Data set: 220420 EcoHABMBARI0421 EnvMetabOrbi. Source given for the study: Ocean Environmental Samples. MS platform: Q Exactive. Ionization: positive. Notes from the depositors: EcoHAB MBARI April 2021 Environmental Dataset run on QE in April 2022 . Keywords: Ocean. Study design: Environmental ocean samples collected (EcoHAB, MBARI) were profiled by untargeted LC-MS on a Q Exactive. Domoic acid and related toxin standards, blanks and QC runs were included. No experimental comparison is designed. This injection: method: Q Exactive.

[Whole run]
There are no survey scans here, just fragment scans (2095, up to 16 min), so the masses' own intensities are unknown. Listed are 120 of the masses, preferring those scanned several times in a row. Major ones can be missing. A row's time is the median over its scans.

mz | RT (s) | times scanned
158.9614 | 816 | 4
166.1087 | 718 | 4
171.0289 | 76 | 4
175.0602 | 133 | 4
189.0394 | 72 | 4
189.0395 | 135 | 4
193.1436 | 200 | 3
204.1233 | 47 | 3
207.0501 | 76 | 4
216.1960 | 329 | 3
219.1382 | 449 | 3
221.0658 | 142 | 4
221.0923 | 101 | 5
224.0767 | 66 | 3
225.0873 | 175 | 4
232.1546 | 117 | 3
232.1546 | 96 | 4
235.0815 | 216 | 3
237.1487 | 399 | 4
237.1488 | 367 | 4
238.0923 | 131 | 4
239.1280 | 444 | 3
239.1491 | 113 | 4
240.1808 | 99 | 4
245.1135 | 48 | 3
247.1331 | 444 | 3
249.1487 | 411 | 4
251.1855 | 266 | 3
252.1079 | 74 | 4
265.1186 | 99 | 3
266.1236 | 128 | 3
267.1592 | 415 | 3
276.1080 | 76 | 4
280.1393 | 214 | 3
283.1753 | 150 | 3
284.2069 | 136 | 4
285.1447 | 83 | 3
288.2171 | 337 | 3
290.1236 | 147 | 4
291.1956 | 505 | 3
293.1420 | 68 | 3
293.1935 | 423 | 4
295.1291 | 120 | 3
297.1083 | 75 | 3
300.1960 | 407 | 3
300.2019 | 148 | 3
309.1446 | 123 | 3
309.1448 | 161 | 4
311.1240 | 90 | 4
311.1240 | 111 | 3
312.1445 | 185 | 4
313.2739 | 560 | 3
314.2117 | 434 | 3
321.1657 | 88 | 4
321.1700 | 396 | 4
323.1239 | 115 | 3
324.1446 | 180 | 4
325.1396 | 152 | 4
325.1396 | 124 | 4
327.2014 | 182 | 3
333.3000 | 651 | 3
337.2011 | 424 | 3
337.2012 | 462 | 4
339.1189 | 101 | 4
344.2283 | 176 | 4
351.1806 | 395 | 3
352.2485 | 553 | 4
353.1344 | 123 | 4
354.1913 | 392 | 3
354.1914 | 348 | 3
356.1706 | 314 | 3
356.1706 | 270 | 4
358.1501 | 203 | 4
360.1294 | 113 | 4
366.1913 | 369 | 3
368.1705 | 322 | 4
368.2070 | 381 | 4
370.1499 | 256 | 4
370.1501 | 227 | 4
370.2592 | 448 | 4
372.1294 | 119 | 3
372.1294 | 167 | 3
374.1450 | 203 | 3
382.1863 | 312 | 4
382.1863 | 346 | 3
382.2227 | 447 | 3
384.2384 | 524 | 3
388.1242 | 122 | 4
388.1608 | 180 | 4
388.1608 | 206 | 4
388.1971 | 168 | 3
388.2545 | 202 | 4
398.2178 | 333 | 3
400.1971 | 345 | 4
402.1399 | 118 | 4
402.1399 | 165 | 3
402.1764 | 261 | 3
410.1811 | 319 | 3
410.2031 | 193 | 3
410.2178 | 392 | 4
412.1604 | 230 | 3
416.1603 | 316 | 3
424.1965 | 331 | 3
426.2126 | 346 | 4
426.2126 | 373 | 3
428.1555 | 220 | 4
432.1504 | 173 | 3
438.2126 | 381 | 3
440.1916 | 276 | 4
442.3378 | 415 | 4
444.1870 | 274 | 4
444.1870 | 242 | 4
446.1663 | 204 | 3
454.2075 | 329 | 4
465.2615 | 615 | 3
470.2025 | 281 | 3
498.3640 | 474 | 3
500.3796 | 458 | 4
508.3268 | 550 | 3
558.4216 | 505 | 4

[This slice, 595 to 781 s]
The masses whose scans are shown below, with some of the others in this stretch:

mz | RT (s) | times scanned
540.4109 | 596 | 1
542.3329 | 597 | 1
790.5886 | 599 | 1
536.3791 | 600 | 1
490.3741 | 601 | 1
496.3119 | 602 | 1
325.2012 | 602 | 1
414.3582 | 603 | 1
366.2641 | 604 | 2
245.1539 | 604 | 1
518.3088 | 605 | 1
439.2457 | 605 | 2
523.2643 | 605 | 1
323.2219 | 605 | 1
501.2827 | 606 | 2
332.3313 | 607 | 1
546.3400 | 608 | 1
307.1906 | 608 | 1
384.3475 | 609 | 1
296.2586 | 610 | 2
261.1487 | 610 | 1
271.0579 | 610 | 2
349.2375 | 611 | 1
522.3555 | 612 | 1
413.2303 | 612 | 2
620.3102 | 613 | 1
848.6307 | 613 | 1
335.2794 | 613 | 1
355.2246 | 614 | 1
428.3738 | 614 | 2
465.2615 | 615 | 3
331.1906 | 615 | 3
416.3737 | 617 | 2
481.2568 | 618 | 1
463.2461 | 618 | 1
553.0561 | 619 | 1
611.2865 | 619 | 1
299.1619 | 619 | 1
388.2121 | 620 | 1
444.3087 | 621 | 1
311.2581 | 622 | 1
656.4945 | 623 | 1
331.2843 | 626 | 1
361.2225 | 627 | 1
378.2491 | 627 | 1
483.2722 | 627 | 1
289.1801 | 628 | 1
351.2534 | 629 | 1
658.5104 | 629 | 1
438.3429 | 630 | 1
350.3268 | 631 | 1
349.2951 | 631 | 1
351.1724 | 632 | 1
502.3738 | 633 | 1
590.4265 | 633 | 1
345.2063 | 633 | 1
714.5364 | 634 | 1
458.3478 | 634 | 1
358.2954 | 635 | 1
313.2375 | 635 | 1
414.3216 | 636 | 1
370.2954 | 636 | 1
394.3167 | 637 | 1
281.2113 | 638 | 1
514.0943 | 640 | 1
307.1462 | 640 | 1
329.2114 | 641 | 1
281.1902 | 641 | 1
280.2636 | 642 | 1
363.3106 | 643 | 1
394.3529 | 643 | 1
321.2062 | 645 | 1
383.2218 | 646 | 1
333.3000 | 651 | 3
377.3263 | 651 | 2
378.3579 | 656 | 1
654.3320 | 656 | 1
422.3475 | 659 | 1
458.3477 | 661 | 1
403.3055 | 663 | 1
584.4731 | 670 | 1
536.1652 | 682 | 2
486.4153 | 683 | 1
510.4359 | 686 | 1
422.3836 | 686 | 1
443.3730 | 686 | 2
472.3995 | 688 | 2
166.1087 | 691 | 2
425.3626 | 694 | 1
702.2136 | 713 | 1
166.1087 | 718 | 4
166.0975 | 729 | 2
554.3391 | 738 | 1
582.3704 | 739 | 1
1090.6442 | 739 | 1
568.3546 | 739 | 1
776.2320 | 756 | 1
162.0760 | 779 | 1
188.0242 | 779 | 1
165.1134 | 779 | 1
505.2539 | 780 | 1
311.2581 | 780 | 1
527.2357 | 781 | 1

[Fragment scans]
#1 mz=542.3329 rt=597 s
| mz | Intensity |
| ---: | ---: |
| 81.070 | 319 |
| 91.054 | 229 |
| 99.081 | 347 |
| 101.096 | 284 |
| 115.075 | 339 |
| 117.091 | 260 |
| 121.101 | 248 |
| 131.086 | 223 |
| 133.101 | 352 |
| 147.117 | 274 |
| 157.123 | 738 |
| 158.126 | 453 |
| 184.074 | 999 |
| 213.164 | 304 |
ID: Low-mass fragments fit 157.123 C9H17O2+, 147.117 C11H15+, 133.101 C10H13+, 131.086 C10H11+, 121.101 C9H13+, 117.091 C6H13O2+, 115.075 C6H11O2+, 101.096 C6H13O+, 99.081 C6H11O+, 91.054 C7H7+, 81.070 C6H9+. Commonly read as 91.054 (benzyl or tropylium), though other structures fit.

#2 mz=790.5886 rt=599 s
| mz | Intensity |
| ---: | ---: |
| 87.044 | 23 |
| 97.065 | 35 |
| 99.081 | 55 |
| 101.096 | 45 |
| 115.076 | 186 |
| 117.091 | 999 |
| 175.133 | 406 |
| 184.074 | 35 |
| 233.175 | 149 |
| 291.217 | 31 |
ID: [M+NH4]+ of C39H80O14, probably CC(O)COC(C)COC(C)COC(C)COC(C)COC(C)COC(C)COC(C)COC(C)COC(C)COC(C)COC(C)COC(C)CO. Class: Organooxygen compounds.
Annotated peaks:
m/z 99.081 C6H11O+
m/z 101.096 C6H13O+
m/z 115.076 C6H11O2+
m/z 117.091 C6H13O2+
m/z 175.133 C9H19O3+
m/z 233.175 C12H25O4+
Possible structures for C39H80O14 [M+NH4]+ (probability):
CC(O)COC(C)COC(C)COC(C)COC(C)COC(C)COC(C)COC(C)COC(C)COC(C)COC(C)COC(C)COC(C)CO (0.76)
not listed (0.24)

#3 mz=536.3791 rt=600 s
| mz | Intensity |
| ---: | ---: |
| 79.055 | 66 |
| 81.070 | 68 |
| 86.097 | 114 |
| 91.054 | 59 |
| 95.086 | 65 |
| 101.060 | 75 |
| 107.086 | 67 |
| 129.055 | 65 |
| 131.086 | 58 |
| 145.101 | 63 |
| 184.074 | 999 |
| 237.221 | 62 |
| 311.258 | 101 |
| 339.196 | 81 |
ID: Low-mass fragments fit 145.101 C11H13+, 129.055 C6H9O3+, 107.086 C8H11+, 101.060 C5H9O2+, 95.086 C7H11+, 91.054 C7H7+, 86.097 C5H12N+, 81.070 C6H9+, 79.055 C6H7+.

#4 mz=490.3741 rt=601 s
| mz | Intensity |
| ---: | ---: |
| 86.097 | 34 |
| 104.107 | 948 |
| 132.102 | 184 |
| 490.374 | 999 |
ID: Likely LDGCC 16:0, CCCCCCCCCCCCCCCC(=O)OCC(O)COC(OCC[N+](C)(C)C)C(=O)[O-] or a close isomer (C26H51NO7, [M+H]+).
Annotated peaks:
m/z 104.107 C5H14NO+
m/z 132.102 C6H14NO2+
m/z 490.374 precursor

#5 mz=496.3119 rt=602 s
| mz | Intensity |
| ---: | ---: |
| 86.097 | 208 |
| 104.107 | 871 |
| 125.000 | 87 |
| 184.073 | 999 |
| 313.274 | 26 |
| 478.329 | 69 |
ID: Low-mass fragments fit 104.107 C5H14NO+, 86.097 C5H12N+. Commonly read as 104.107 (choline), though other structures fit.

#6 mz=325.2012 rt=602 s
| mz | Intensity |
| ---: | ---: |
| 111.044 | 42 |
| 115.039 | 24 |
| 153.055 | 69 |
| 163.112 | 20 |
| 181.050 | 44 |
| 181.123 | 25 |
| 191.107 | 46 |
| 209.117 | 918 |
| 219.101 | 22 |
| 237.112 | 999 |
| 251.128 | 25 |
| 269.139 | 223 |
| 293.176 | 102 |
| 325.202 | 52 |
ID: Likely formula C18H28O5 ([M+H]+, ion C18H29O5+).
Annotated peaks:
m/z 111.044 C6H7O2+
m/z 153.055 C8H9O3+
m/z 181.050 C9H9O4+
m/z 191.107 C12H15O2+
m/z 209.117 C12H17O3+
m/z 237.112 C13H17O4+
m/z 269.139 C14H21O5+
m/z 293.176 C17H25O4+
m/z 325.202 precursor

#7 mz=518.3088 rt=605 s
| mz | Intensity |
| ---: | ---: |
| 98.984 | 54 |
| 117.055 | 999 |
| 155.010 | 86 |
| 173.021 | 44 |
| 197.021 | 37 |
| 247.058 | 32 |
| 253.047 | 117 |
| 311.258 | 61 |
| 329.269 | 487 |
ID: A weak lead: LPG 16:0;O, C22H45O10P, [M+NH4]+.
Annotated peaks:
m/z 98.984 H4O4P+
m/z 117.055 C5H9O3+
m/z 155.010 C3H8O5P+
m/z 173.021 C3H10O6P+
m/z 253.047 C8H14O7P+
m/z 311.258 C19H35O3+
m/z 329.269 C19H37O4+

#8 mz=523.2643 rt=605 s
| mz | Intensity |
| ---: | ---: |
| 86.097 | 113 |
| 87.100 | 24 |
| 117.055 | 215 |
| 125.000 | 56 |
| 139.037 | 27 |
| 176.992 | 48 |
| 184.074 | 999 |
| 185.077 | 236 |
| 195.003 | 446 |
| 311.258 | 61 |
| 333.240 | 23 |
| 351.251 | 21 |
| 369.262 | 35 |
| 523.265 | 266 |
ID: Elutes with scan 7, and the two masses fit one molecule, C22H45O10P, as [M+NH4]+ there and [M+Na]+ here. Without that clue: Low-mass fragments fit 117.055 C5H9O3+, 86.097 C5H12N+.

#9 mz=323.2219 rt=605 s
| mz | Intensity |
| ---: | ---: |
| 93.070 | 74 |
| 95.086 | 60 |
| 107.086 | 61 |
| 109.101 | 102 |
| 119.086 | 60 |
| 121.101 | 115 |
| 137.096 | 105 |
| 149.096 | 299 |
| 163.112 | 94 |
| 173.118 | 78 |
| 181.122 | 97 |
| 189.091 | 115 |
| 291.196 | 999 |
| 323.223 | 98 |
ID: A weak lead: FA 18:4;O2 methyl ester, C19H30O4, [M+H]+.
Annotated peaks:
m/z 93.070 C7H9+
m/z 95.086 C7H11+
m/z 107.086 C8H11+
m/z 109.101 C8H13+
m/z 119.086 C9H11+
m/z 121.101 C9H13+
m/z 137.096 C9H13O+
m/z 149.096 C10H13O+
m/z 163.112 C11H15O+
m/z 173.118 C9H17O3+
m/z 181.122 C11H17O2+
m/z 291.196 C18H27O3+
m/z 323.223 precursor

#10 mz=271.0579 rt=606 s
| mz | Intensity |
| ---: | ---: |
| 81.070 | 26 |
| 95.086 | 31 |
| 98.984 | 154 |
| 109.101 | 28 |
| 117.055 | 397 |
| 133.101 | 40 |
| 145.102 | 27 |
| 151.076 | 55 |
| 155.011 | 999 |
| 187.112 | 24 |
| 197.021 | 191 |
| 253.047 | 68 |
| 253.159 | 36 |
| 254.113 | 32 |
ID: Candidate ion formulas, none certain: C8H16O8P+, score 0.80; C13H12NaO5+, score 0.18. Top candidate: [M+H]+ of C8H15O8P. Under C8H16O8P+: assigned ions: 253.047 C8H14O7P+, 197.021 C5H10O6P+, 155.011 C3H8O5P+, 117.055 C5H9O3+, 98.984 H4O4P+.

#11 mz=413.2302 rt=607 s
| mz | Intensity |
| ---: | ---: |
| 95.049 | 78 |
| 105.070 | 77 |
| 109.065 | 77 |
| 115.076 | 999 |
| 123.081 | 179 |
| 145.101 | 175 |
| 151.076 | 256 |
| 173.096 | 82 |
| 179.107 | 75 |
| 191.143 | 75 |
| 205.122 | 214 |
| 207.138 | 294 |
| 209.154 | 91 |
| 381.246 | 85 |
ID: Likely formula C18H37O8P ([M+H]+, ion C18H38O8P+). A better scan would help confirm this.
Annotated peaks:
m/z 95.049 C6H7O+
m/z 105.070 C8H9+
m/z 109.065 C7H9O+
m/z 115.076 C6H11O2+
m/z 123.081 C8H11O+
m/z 145.101 C11H13+
m/z 151.076 C9H11O2+
m/z 173.096 C12H13O+
m/z 179.107 C11H15O2+
m/z 191.143 C13H19O+
m/z 205.122 C13H17O2+
m/z 207.138 C13H19O2+
m/z 209.154 C13H21O2+
Possible structures for C18H37O8P [M+H]+ (probability):
CCCCOCCOP(=O)(OCCOCCCC)OCC(=O)OCCCC (in silico) (0.14)
not listed (0.86)

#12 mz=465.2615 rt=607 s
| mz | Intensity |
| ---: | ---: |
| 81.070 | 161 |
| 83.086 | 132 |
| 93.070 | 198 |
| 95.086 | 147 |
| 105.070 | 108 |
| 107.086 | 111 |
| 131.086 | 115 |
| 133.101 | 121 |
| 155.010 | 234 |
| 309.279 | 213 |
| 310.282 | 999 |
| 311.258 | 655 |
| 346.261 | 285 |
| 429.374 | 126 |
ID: Tentative composition C22H42O8P+. A better scan would help confirm this.
Annotated peaks:
m/z 81.070 C6H9+
m/z 83.086 C6H11+
m/z 93.070 C7H9+
m/z 95.086 C7H11+
m/z 105.070 C8H9+
m/z 107.086 C8H11+
m/z 131.086 C10H11+
m/z 133.101 C10H13+
m/z 155.010 C3H8O5P+
m/z 309.279 C20H37O2+
m/z 311.258 C19H35O3+

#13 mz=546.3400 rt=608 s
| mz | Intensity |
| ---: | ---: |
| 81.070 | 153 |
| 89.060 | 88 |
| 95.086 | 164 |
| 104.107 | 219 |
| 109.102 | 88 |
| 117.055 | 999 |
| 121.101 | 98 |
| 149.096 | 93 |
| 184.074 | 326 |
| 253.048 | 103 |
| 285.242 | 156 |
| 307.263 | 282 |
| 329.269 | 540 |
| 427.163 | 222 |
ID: Low-mass fragments fit 149.096 C10H13O+, 121.101 C9H13+, 117.055 C5H9O3+, 109.102 C8H13+, 104.107 C5H14NO+, 95.086 C7H11+, 89.060 C4H9O2+, 81.070 C6H9+. Commonly read as 104.107 (choline), though other structures fit.

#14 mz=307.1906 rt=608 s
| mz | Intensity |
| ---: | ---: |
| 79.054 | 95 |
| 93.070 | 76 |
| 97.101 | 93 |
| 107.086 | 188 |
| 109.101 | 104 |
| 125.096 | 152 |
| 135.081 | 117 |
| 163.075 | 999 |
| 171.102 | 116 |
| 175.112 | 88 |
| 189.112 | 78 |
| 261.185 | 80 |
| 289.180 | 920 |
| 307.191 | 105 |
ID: A weak lead: FA 18:5;O2, C18H26O4, [M+H]+.
Annotated peaks:
m/z 79.054 C6H7+
m/z 93.070 C7H9+
m/z 97.101 C7H13+
m/z 107.086 C8H11+
m/z 109.101 C8H13+
m/z 125.096 C8H13O+
m/z 135.081 C9H11O+
m/z 163.075 C10H11O2+
m/z 171.102 C9H15O3+
m/z 175.112 C12H15O+
m/z 189.112 C9H17O4+
m/z 261.185 C17H25O2+
m/z 289.180 C18H25O3+
m/z 307.191 precursor

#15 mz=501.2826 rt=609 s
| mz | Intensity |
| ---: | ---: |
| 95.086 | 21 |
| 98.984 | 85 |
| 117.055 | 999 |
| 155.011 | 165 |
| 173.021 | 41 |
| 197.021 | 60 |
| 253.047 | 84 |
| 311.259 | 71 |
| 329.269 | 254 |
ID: Appears at about the same time as scan 7, and together they fit one molecule, C22H45O10P, as [M+NH4]+ there and [M+H]+ here. A weak lead: LPG 16:0;O, C22H45O10P, [M+H]+.
Annotated peaks:
m/z 98.984 H4O4P+
m/z 117.055 C5H9O3+
m/z 155.011 C3H8O5P+
m/z 173.021 C3H10O6P+
m/z 197.021 C5H10O6P+
m/z 253.047 C8H14O7P+
m/z 311.259 C19H35O3+
m/z 329.269 C19H37O4+

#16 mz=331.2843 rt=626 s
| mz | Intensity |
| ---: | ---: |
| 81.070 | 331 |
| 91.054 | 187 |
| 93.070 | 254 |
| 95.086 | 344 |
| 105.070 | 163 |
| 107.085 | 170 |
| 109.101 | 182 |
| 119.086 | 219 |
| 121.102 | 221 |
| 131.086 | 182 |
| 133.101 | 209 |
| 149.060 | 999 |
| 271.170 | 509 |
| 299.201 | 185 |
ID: Likely formula C19H38O4 ([M+H]+, ion C19H39O4+).
Annotated peaks:
m/z 81.070 C6H9+
m/z 91.054 C7H7+
m/z 93.070 C7H9+
m/z 95.086 C7H11+
m/z 105.070 C8H9+
m/z 107.085 C8H11+
m/z 109.101 C8H13+
m/z 119.086 C9H11+
m/z 121.102 C9H13+
m/z 131.086 C10H11+
m/z 133.101 C10H13+

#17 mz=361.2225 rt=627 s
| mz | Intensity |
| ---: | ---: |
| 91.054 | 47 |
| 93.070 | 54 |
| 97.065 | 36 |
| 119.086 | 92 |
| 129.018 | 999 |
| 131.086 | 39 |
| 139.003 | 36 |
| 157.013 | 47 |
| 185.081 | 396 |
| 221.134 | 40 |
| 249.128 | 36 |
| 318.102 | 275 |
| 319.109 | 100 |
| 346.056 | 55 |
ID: Tentatively Tributyl citrate, CCCCOC(=O)CC(O)(CC(=O)OCCCC)C(=O)OCCCC or a related isomer (C18H32O7, [M+H]+).
Annotated peaks:
m/z 91.054 C7H7+
m/z 93.070 C7H9+
m/z 119.086 C9H11+
m/z 129.018 C5H5O4+
m/z 157.013 C6H5O5+
m/z 185.081 C9H13O4+

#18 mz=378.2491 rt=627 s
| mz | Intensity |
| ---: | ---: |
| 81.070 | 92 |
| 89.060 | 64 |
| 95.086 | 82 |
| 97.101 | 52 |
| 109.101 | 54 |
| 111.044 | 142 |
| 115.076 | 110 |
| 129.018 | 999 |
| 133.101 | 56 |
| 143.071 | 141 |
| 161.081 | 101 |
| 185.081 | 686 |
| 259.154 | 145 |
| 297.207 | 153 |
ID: Appears at about the same time as scan 17, and together they fit one molecule, C18H32O7, as [M+H]+ there and [M+NH4]+ here. [M+NH4]+ of C18H32O7; best candidate, uncertain: Tributyl citrate, CCCCOC(=O)CC(O)(CC(=O)OCCCC)C(=O)OCCCC. Class: Carboxylic acids and derivatives.
Annotated peaks:
m/z 81.070 C6H9+
m/z 89.060 C4H9O2+
m/z 95.086 C7H11+
m/z 97.101 C7H13+
m/z 109.101 C8H13+
m/z 111.044 C6H7O2+
m/z 115.076 C6H11O2+
m/z 129.018 C5H5O4+
m/z 133.101 C10H13+
m/z 143.071 C7H11O3+
m/z 161.081 C7H13O4+
m/z 185.081 C9H13O4+
m/z 259.154 C13H23O5+
m/z 297.207 C17H29O4+
Possible structures for C18H32O7 [M+NH4]+ (probability):
Tributyl citrate, CCCCOC(=O)CC(O)(CC(=O)OCCCC)C(=O)OCCCC (0.58)
tris(2-methylpropyl) 2-hydroxypropane-1,2,3-tricarboxylate, CC(C)COC(=O)CC(O)(CC(=O)OCC(C)C)C(=O)OCC(C)C (0.10)
CCCCOC(=O)CC(O)(CC(=O)OCC(C)C)C(=O)OCC(C)C (0.04)
not listed (0.28)

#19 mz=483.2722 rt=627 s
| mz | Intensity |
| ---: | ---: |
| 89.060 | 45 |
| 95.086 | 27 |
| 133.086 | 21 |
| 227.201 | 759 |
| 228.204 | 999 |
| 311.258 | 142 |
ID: The ion is C22H44O9P+. Much of the strong signal is not assigned to this ion.

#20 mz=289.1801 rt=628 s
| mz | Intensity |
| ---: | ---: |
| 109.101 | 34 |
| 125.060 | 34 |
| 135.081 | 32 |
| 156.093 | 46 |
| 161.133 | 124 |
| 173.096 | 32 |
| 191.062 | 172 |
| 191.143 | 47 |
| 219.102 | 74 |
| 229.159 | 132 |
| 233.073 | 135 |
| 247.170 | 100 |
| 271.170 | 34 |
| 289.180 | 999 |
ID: The ion is C18H25O3+.
Annotated peaks:
m/z 109.101 C8H13+
m/z 125.060 C7H9O2+
m/z 135.081 C9H11O+
m/z 156.093 C12H12+•
m/z 161.133 C12H17+
m/z 173.096 C12H13O+
m/z 191.143 C13H19O+
m/z 219.102 C13H15O3+
m/z 229.159 C16H21O+
m/z 247.170 C16H23O2+
m/z 271.170 C18H23O2+
m/z 289.180 precursor

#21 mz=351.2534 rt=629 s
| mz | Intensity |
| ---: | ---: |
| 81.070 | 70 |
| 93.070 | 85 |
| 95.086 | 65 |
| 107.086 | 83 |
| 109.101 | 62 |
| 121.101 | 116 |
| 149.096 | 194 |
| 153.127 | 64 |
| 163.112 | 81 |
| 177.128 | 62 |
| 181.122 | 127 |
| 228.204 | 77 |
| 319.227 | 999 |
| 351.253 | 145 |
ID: Likely formula C21H34O4 ([M+H]+, ion C21H35O4+).
Annotated peaks:
m/z 81.070 C6H9+
m/z 93.070 C7H9+
m/z 95.086 C7H11+
m/z 107.086 C8H11+
m/z 109.101 C8H13+
m/z 121.101 C9H13+
m/z 149.096 C10H13O+
m/z 153.127 C10H17O+
m/z 163.112 C11H15O+
m/z 177.128 C12H17O+
m/z 181.122 C11H17O2+
m/z 319.227 C20H31O3+
m/z 351.253 precursor

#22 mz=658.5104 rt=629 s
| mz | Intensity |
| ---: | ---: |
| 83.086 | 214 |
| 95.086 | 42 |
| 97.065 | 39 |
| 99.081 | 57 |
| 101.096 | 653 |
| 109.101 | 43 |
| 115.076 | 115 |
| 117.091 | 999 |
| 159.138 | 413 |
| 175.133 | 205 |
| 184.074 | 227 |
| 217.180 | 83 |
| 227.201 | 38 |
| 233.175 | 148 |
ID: Likely formula C33H68O11 ([M+NH4]+, ion C33H72NO11+). Class: Organooxygen compounds.
Annotated peaks:
m/z 83.086 C6H11+
m/z 95.086 C7H11+
m/z 99.081 C6H11O+
m/z 101.096 C6H13O+
m/z 109.101 C8H13+
m/z 115.076 C6H11O2+
m/z 117.091 C6H13O2+
m/z 159.138 C9H19O2+
m/z 175.133 C9H19O3+
m/z 217.180 C12H25O3+
m/z 233.175 C12H25O4+
Possible structures for C33H68O11 [M+NH4]+ (probability):
CCCOC(C)COC(C)COC(C)COC(C)COC(C)COC(C)COC(C)COC(C)COC(C)COC(C)CO (0.16)
CC(O)COC(C)COC(C)COC(C)COC(C)COC(C)COC(C)COC(C)COC(C)COC(C)COC(C)C (in silico) (0.12)
not listed (0.72)

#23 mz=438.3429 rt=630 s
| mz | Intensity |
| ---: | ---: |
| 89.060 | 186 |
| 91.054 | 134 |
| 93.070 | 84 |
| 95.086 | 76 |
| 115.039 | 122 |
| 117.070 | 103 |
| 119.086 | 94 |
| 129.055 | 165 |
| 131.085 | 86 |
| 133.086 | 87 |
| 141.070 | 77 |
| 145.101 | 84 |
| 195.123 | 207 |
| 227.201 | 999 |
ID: Tentatively CCCCCCCCCCCC(=O)OCCOCCOCCOCCOCCO or a related isomer (C22H44O7, [M+NH4]+).
Annotated peaks:
m/z 89.060 C4H9O2+
m/z 91.054 C7H7+
m/z 93.070 C7H9+
m/z 95.086 C7H11+
m/z 115.039 C5H7O3+
m/z 117.070 C9H9+
m/z 119.086 C9H11+
m/z 129.055 C6H9O3+
m/z 131.085 C10H11+
m/z 133.086 C6H13O3+
m/z 141.070 C11H9+
m/z 145.101 C11H13+
m/z 195.123 C8H19O5+
m/z 227.201 C14H27O2+
Possible structures for C22H44O7 [M+NH4]+ (probability):
CCCCCCCCCCCC(=O)OCCOCCOCCOCCOCCO (0.35)
not listed (0.65)

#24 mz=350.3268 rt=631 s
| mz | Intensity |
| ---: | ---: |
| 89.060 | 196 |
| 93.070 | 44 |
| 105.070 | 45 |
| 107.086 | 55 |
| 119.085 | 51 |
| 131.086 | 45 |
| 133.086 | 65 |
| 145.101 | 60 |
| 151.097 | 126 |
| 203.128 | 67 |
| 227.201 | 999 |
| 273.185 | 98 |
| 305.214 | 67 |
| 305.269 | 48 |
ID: Likely formula C19H40O4 ([M+NH4]+, ion C19H44NO4+). Much of the strong signal is not assigned to this ion.

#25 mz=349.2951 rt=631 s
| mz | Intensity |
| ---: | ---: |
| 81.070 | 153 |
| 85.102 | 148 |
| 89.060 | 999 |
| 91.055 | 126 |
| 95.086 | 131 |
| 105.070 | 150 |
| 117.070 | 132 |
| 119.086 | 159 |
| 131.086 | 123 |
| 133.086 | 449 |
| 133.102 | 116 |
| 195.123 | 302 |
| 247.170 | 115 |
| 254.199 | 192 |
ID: Tentative composition C19H41O5+.
Annotated peaks:
m/z 81.070 C6H9+
m/z 85.102 C6H13+
m/z 91.055 C7H7+
m/z 95.086 C7H11+
m/z 105.070 C8H9+
m/z 117.070 C9H9+
m/z 119.086 C9H11+
m/z 131.086 C10H11+
m/z 133.102 C10H13+
m/z 195.123 C8H19O5+

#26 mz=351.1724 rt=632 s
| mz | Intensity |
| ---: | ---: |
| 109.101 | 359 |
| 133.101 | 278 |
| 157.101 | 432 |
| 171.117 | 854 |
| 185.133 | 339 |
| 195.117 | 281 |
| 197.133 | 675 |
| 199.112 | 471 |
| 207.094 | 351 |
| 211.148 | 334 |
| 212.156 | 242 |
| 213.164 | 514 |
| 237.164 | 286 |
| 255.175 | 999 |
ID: Tentative composition C21H28KO2+. Another ion of the same compound would help confirm this.
Annotated peaks:
m/z 109.101 C8H13+
m/z 133.101 C10H13+
m/z 157.101 C12H13+
m/z 171.117 C13H15+
m/z 185.133 C14H17+
m/z 195.117 C15H15+
m/z 197.133 C15H17+
m/z 199.112 C14H15O+
m/z 211.148 C16H19+
m/z 212.156 C16H20+•
m/z 213.164 C16H21+
m/z 237.164 C18H21+
m/z 255.175 C18H23O+

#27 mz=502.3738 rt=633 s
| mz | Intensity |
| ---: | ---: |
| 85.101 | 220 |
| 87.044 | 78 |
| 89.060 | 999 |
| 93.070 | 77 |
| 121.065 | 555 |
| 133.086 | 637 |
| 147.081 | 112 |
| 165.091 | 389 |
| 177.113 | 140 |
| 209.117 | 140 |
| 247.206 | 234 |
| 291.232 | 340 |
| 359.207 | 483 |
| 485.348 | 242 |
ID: Likely formula C27H48O7 ([M+NH4]+, ion C27H52NO7+). Class: Benzene and substituted derivatives.
Annotated peaks:
m/z 85.101 C6H13+
m/z 87.044 C4H7O2+
m/z 93.070 C7H9+
m/z 121.065 C8H9O+
m/z 147.081 C10H11O+
m/z 165.091 C10H13O2+
m/z 209.117 C12H17O3+
m/z 247.206 C17H27O+
m/z 359.207 C18H31O7+
m/z 485.348 C27H49O7+
Possible structures for C27H48O7 [M+NH4]+ (probability):
CCCCCCC(C)(C)c1ccc(OCCOCCOCCOCCOCCOCCO)cc1 (0.21)
CCCCCCCCCc1ccc(OCCOCCOCCOCCOCCOCCO)cc1 (0.14)
not listed (0.65)

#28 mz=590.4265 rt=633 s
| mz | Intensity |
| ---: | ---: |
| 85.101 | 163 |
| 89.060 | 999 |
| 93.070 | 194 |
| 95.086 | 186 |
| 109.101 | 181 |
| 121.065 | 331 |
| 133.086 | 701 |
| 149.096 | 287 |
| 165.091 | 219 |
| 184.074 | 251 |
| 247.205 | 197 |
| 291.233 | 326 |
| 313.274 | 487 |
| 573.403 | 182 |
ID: Tentatively CCCCCCCCCc1ccc(OCCOCCOCCOCCOCCOCCOCCOCCO)cc1 or a related isomer (C31H56O9, [M+NH4]+).
Annotated peaks:
m/z 85.101 C6H13+
m/z 93.070 C7H9+
m/z 95.086 C7H11+
m/z 109.101 C8H13+
m/z 121.065 C8H9O+
m/z 149.096 C10H13O+
m/z 165.091 C10H13O2+
m/z 247.205 C17H27O+
m/z 291.233 C19H31O2+
m/z 313.274 C19H37O3+
Possible structures for C31H56O9 [M+NH4]+ (probability):
CCCCCCCCCc1ccc(OCCOCCOCCOCCOCCOCCOCCOCCO)cc1 (0.24)
CCCCCCC(C)(C)c1ccc(OCCOCCOCCOCCOCCOCCOCCOCCO)cc1 (0.08)
CCCCCCCCCc1ccccc1OCCOCCOCCOCCOCCOCCOCCOCCO (0.08)
not listed (0.60)

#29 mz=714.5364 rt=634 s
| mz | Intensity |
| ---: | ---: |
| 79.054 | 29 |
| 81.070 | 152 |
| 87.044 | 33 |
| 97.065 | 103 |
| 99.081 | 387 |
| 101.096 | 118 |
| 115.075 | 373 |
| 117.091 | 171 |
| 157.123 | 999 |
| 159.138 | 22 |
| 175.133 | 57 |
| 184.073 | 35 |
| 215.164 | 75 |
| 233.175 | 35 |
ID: Tentative composition C36H76NO12+.
Annotated peaks:
m/z 81.070 C6H9+
m/z 97.065 C6H9O+
m/z 99.081 C6H11O+
m/z 101.096 C6H13O+
m/z 115.075 C6H11O2+
m/z 117.091 C6H13O2+
m/z 157.123 C9H17O2+
m/z 175.133 C9H19O3+
m/z 215.164 C12H23O3+
Possible structures for C36H72O12 [M+NH4]+ (probability):
C=CCOCC(C)OCC(C)OCC(C)OCC(C)OCC(C)OCC(C)OCC(C)OCC(C)OCC(C)OCC(C)OCC(C)O (in silico) (0.17)
not listed (0.83)

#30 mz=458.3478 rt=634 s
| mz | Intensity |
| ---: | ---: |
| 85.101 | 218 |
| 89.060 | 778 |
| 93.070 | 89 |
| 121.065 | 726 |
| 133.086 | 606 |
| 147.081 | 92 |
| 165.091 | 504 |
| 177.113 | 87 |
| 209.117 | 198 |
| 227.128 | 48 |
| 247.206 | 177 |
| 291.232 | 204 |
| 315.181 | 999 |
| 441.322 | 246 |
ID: Likely formula C25H44O6 ([M+NH4]+, ion C25H48NO6+). Class: Benzene and substituted derivatives.
Annotated peaks:
m/z 85.101 C6H13+
m/z 93.070 C7H9+
m/z 121.065 C8H9O+
m/z 147.081 C10H11O+
m/z 165.091 C10H13O2+
m/z 209.117 C12H17O3+
m/z 227.128 C12H19O4+
m/z 247.206 C17H27O+
m/z 315.181 C16H27O6+
m/z 441.322 C25H45O6+
Possible structures for C25H44O6 [M+NH4]+ (probability):
CCCCCCC(C)(C)c1ccc(OCCOCCOCCOCCOCCO)cc1 (0.28)
CCCCCCCCCc1ccc(OCCOCCOCCOCCOCCO)cc1 (0.14)
not listed (0.58)

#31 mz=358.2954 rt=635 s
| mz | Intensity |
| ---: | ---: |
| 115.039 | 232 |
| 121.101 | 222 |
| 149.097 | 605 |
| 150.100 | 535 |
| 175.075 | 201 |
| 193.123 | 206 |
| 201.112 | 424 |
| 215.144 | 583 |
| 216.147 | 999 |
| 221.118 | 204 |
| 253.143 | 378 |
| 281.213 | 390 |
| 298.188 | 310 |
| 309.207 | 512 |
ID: Tentative composition C20H40NO4+. The call may need more than this one scan. Much of the strong signal is not assigned to this ion.

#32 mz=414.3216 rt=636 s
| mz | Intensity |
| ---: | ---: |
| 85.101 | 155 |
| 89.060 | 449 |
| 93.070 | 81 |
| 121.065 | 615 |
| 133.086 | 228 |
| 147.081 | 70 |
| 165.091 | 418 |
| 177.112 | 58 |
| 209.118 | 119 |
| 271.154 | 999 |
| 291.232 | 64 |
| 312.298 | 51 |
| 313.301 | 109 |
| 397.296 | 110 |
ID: Likely formula C23H40O5 ([M+NH4]+, ion C23H44NO5+).
Annotated peaks:
m/z 85.101 C6H13+
m/z 93.070 C7H9+
m/z 121.065 C8H9O+
m/z 147.081 C10H11O+
m/z 165.091 C10H13O2+
m/z 209.118 C12H17O3+
m/z 271.154 C14H23O5+
m/z 397.296 C23H41O5+

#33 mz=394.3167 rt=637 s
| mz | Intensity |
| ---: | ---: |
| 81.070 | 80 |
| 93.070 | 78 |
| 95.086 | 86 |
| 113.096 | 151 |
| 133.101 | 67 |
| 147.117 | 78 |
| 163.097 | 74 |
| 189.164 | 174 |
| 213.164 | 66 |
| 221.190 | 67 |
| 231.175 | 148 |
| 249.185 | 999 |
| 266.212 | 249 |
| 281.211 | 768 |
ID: The ion is C20H44NO6+. A better scan would help confirm this. Much of the strong signal is not assigned to this ion.

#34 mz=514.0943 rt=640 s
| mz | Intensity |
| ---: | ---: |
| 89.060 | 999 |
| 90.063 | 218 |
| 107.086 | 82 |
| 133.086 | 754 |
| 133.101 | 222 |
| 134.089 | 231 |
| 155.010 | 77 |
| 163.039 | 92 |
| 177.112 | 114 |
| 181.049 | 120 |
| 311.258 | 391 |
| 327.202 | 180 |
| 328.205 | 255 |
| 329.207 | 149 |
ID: Low-mass fragments fit 133.101 C10H13+, 133.086 C6H13O3+, 107.086 C8H11+, 89.060 C4H9O2+. Commonly read as 133.086 (polyethylene glycol unit), 89.060 (polyethylene glycol unit), though other structures fit.

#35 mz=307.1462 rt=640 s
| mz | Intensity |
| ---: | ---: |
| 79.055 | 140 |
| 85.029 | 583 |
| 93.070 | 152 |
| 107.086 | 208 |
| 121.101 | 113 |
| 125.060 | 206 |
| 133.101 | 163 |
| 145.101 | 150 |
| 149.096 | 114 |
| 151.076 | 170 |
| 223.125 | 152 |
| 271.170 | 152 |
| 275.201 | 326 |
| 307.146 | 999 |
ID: The ion is C19H24KO+. Another ion of the same compound would help confirm this.
Annotated peaks:
m/z 79.055 C6H7+
m/z 93.070 C7H9+
m/z 107.086 C8H11+
m/z 121.101 C9H13+
m/z 133.101 C10H13+
m/z 145.101 C11H13+
m/z 149.096 C10H13O+
m/z 307.146 precursor

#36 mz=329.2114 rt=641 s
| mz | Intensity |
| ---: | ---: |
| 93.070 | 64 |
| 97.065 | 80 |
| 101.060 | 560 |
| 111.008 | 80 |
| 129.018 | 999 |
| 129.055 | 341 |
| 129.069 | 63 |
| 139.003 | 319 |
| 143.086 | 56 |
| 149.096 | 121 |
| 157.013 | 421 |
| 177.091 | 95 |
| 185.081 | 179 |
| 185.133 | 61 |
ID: The ion is C21H29O3+. Much of the strong signal is not assigned to this ion.

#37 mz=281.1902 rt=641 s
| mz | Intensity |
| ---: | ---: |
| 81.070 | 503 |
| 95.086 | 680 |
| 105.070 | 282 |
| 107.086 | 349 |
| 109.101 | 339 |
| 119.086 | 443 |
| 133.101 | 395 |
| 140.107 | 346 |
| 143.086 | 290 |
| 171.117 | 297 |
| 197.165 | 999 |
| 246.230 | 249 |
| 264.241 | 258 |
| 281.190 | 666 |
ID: The ion is C20H25O+.
Annotated peaks:
m/z 81.070 C6H9+
m/z 95.086 C7H11+
m/z 105.070 C8H9+
m/z 107.086 C8H11+
m/z 109.101 C8H13+
m/z 119.086 C9H11+
m/z 133.101 C10H13+
m/z 143.086 C11H11+
m/z 171.117 C13H15+
m/z 281.190 precursor

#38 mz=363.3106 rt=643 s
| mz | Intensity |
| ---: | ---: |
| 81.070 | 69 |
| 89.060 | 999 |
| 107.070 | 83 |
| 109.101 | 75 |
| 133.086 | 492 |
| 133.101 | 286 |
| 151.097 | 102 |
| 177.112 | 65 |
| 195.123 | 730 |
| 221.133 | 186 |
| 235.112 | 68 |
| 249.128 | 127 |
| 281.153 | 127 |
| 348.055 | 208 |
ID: Likely 3,6,9,12-Tetraoxatetracosan-1-ol, CCCCCCCCCCCCOCCOCCOCCOCCO or a close isomer (C20H42O5, [M+H]+). Class: Organooxygen compounds.
Annotated peaks:
m/z 81.070 C6H9+
m/z 107.070 C4H11O3+
m/z 109.101 C8H13+
m/z 133.101 C10H13+
m/z 151.097 C6H15O4+
m/z 195.123 C8H19O5+
Possible structures for C20H42O5 [M+H]+ (probability):
3,6,9,12-Tetraoxatetracosan-1-ol, CCCCCCCCCCCCOCCOCCOCCOCCO (0.22)
not listed (0.78)

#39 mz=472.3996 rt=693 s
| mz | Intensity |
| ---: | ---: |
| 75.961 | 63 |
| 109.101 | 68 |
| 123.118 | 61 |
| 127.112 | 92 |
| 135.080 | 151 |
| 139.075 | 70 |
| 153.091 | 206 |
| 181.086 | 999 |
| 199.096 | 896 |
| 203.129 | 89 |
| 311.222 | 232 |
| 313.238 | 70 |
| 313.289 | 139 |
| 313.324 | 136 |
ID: Candidate ion formulas, none certain: C27H54NO5+, score 0.84. Under C27H54NO5+: peaks explained: 313.238 C18H33O4+, 203.129 C10H19O4+, 199.096 C10H15O4+, 181.086 C10H13O3+, 153.091 C9H13O2+, 139.075 C8H11O2+, 135.080 C9H11O+, 127.112 C8H15O+, 109.101 C8H13+.

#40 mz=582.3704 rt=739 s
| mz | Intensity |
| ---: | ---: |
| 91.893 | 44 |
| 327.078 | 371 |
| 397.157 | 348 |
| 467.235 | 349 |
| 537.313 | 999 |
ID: Candidate ion formulas, none certain: C35H53NO4P+, score 0.08. Losses from the precursor: C2H7N to 537.313.

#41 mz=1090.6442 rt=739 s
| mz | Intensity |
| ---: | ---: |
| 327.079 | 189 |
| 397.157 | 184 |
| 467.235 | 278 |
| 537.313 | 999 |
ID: Tentative composition C66H94NO8P2+. Another ion of the same compound would help confirm this. Much of the strong signal is not assigned to this ion.

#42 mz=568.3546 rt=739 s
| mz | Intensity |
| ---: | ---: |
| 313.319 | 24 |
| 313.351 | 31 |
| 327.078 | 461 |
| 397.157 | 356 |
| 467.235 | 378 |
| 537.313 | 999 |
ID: Candidate ion formulas, none certain: C34H51NO4P+, score 0.09. Losses from the precursor: CH5N to 537.313.

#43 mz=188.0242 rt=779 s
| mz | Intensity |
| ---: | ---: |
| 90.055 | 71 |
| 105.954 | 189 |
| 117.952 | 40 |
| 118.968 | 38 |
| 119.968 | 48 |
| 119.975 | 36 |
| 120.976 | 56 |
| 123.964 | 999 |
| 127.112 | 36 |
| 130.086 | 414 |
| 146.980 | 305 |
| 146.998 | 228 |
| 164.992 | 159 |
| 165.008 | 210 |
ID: Likely iron adduct ion: FeC5H12N2O2+. A better scan would help confirm this.

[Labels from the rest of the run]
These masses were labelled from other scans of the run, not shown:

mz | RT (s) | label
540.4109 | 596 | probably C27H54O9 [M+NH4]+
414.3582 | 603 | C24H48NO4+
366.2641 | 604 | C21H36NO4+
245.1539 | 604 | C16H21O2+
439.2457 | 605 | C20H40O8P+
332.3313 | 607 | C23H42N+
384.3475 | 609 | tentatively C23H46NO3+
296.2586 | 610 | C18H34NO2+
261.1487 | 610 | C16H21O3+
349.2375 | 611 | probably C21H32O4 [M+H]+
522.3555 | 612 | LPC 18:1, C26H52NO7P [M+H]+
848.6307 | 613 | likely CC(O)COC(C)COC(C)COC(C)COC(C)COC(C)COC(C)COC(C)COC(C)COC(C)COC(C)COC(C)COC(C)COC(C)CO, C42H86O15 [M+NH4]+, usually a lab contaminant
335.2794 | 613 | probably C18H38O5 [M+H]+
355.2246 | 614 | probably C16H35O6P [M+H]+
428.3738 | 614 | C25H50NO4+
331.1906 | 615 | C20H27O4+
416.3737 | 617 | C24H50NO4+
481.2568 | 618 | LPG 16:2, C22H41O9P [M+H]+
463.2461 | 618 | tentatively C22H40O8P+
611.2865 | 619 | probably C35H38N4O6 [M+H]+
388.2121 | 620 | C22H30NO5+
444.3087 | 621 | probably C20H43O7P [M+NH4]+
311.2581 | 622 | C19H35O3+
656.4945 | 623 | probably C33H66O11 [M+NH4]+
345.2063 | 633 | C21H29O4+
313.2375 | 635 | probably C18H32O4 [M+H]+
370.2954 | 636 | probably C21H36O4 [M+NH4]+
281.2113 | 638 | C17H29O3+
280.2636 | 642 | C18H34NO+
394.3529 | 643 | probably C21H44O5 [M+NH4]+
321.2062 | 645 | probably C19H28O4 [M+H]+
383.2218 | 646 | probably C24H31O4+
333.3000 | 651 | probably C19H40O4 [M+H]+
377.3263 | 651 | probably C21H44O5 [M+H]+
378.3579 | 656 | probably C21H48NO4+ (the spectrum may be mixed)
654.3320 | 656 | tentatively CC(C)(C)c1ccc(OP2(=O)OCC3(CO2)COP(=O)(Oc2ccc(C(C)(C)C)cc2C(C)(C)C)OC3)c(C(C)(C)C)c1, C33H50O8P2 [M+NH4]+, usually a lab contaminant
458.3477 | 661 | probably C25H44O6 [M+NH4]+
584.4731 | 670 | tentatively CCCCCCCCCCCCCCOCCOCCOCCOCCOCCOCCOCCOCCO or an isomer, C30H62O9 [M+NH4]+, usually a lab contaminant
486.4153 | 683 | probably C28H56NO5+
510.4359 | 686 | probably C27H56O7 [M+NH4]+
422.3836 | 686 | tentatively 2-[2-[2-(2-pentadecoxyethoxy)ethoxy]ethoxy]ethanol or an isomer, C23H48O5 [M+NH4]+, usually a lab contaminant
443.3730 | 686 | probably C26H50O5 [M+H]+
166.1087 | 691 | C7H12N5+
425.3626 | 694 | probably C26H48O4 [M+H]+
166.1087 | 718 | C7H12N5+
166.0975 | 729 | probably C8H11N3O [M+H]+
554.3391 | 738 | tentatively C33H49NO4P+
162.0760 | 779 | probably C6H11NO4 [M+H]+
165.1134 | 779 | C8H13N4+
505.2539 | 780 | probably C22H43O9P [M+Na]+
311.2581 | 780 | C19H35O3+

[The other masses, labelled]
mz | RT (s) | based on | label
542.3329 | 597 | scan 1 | unlabelled
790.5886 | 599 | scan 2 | likely CC(O)COC(C)COC(C)COC(C)COC(C)COC(C)COC(C)COC(C)COC(C)COC(C)COC(C)COC(C)COC(C)CO, C39H80O14 [M+NH4]+, usually a lab contaminant
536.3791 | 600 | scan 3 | unlabelled
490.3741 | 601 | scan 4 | likely LDGCC 16:0 or an isomer, C26H51NO7 [M+H]+
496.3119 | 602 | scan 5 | unlabelled
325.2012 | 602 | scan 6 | probably C18H28O5 [M+H]+
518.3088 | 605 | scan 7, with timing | probably [M+NH4]+ of the molecule that gives 501.2827 (tentatively LPG 16:0;O)
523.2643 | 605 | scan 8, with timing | probably [M+Na]+ of the molecule that gives 501.2827 (tentatively LPG 16:0;O)
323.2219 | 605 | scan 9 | tentatively FA 18:4;O2 methyl ester, C19H30O4 [M+H]+
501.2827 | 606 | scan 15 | tentatively LPG 16:0;O, C22H45O10P [M+H]+
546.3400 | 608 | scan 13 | unlabelled
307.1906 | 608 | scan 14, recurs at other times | tentatively FA 18:5;O2, C18H26O4 [M+H]+ (perhaps background, or a peak's tail)
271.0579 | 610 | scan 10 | unlabelled
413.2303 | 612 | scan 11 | probably C18H37O8P [M+H]+
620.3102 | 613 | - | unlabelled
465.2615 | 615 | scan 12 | tentatively C22H42O8P+
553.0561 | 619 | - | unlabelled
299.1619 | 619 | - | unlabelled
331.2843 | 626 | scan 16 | probably C19H38O4 [M+H]+
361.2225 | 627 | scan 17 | tentatively Tributyl citrate or an isomer, C18H32O7 [M+H]+, usually a lab contaminant
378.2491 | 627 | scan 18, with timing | probably [M+NH4]+ of the molecule that gives 361.2225 (tentatively Tributyl citrate or an isomer), usually a lab contaminant
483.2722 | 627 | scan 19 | probably C22H44O9P+ (the spectrum may be mixed)
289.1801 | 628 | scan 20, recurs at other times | C18H25O3+ (perhaps background, or a peak's tail)
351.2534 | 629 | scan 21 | probably C21H34O4 [M+H]+
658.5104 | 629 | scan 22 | probably C33H68O11 [M+NH4]+
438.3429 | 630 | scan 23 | tentatively CCCCCCCCCCCC(=O)OCCOCCOCCOCCOCCO or an isomer, C22H44O7 [M+NH4]+, usually a lab contaminant
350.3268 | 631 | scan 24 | probably C19H40O4 [M+NH4]+ (the spectrum may be mixed)
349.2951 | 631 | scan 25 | tentatively C19H41O5+
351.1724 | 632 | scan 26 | tentatively C21H28KO2+
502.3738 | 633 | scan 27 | probably C27H48O7 [M+NH4]+
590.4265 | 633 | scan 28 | tentatively CCCCCCCCCc1ccc(OCCOCCOCCOCCOCCOCCOCCOCCO)cc1 or an isomer, C31H56O9 [M+NH4]+, usually a lab contaminant
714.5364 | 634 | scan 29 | tentatively C36H76NO12+
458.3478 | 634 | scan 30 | probably C25H44O6 [M+NH4]+
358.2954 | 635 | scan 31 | tentatively C20H40NO4+ (the spectrum may be mixed)
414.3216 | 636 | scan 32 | probably C23H40O5 [M+NH4]+
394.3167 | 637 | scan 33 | probably C20H44NO6+ (the spectrum may be mixed)
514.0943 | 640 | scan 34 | unlabelled
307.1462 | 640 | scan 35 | probably C19H24KO+
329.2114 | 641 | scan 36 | probably C21H29O3+ (the spectrum may be mixed)
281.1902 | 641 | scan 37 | C20H25O+
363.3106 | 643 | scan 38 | likely 3,6,9,12-Tetraoxatetracosan-1-ol or an isomer, C20H42O5 [M+H]+, usually a lab contaminant
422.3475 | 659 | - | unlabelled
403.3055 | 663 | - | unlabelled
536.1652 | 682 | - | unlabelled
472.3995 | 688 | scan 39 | unlabelled
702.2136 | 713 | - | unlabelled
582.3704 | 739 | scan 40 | unlabelled
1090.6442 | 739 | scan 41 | tentatively C66H94NO8P2+ (the spectrum may be mixed)
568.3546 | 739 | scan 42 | unlabelled
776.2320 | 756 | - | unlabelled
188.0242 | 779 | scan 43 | probably an iron adduct ion
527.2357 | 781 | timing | probably [M+2Na-H]+ of the molecule that gives 505.2539 (C22H43O9P)

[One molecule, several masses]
- At 606 s, 3 masses probably come from one molecule, tentatively LPG 16:0;O (C22H45O10P): 501.2827 [M+H]+, 523.2643 [M+Na]+ and 518.3088 [M+NH4]+.
- At 627 s, 2 masses probably come from one molecule, tentatively Tributyl citrate or an isomer (C18H32O7), usually a lab contaminant: 361.2225 [M+H]+ and 378.2491 [M+NH4]+.
- At 780 s, 2 masses probably come from one molecule, C22H43O9P: 505.2539 [M+Na]+ and 527.2357 [M+2Na-H]+.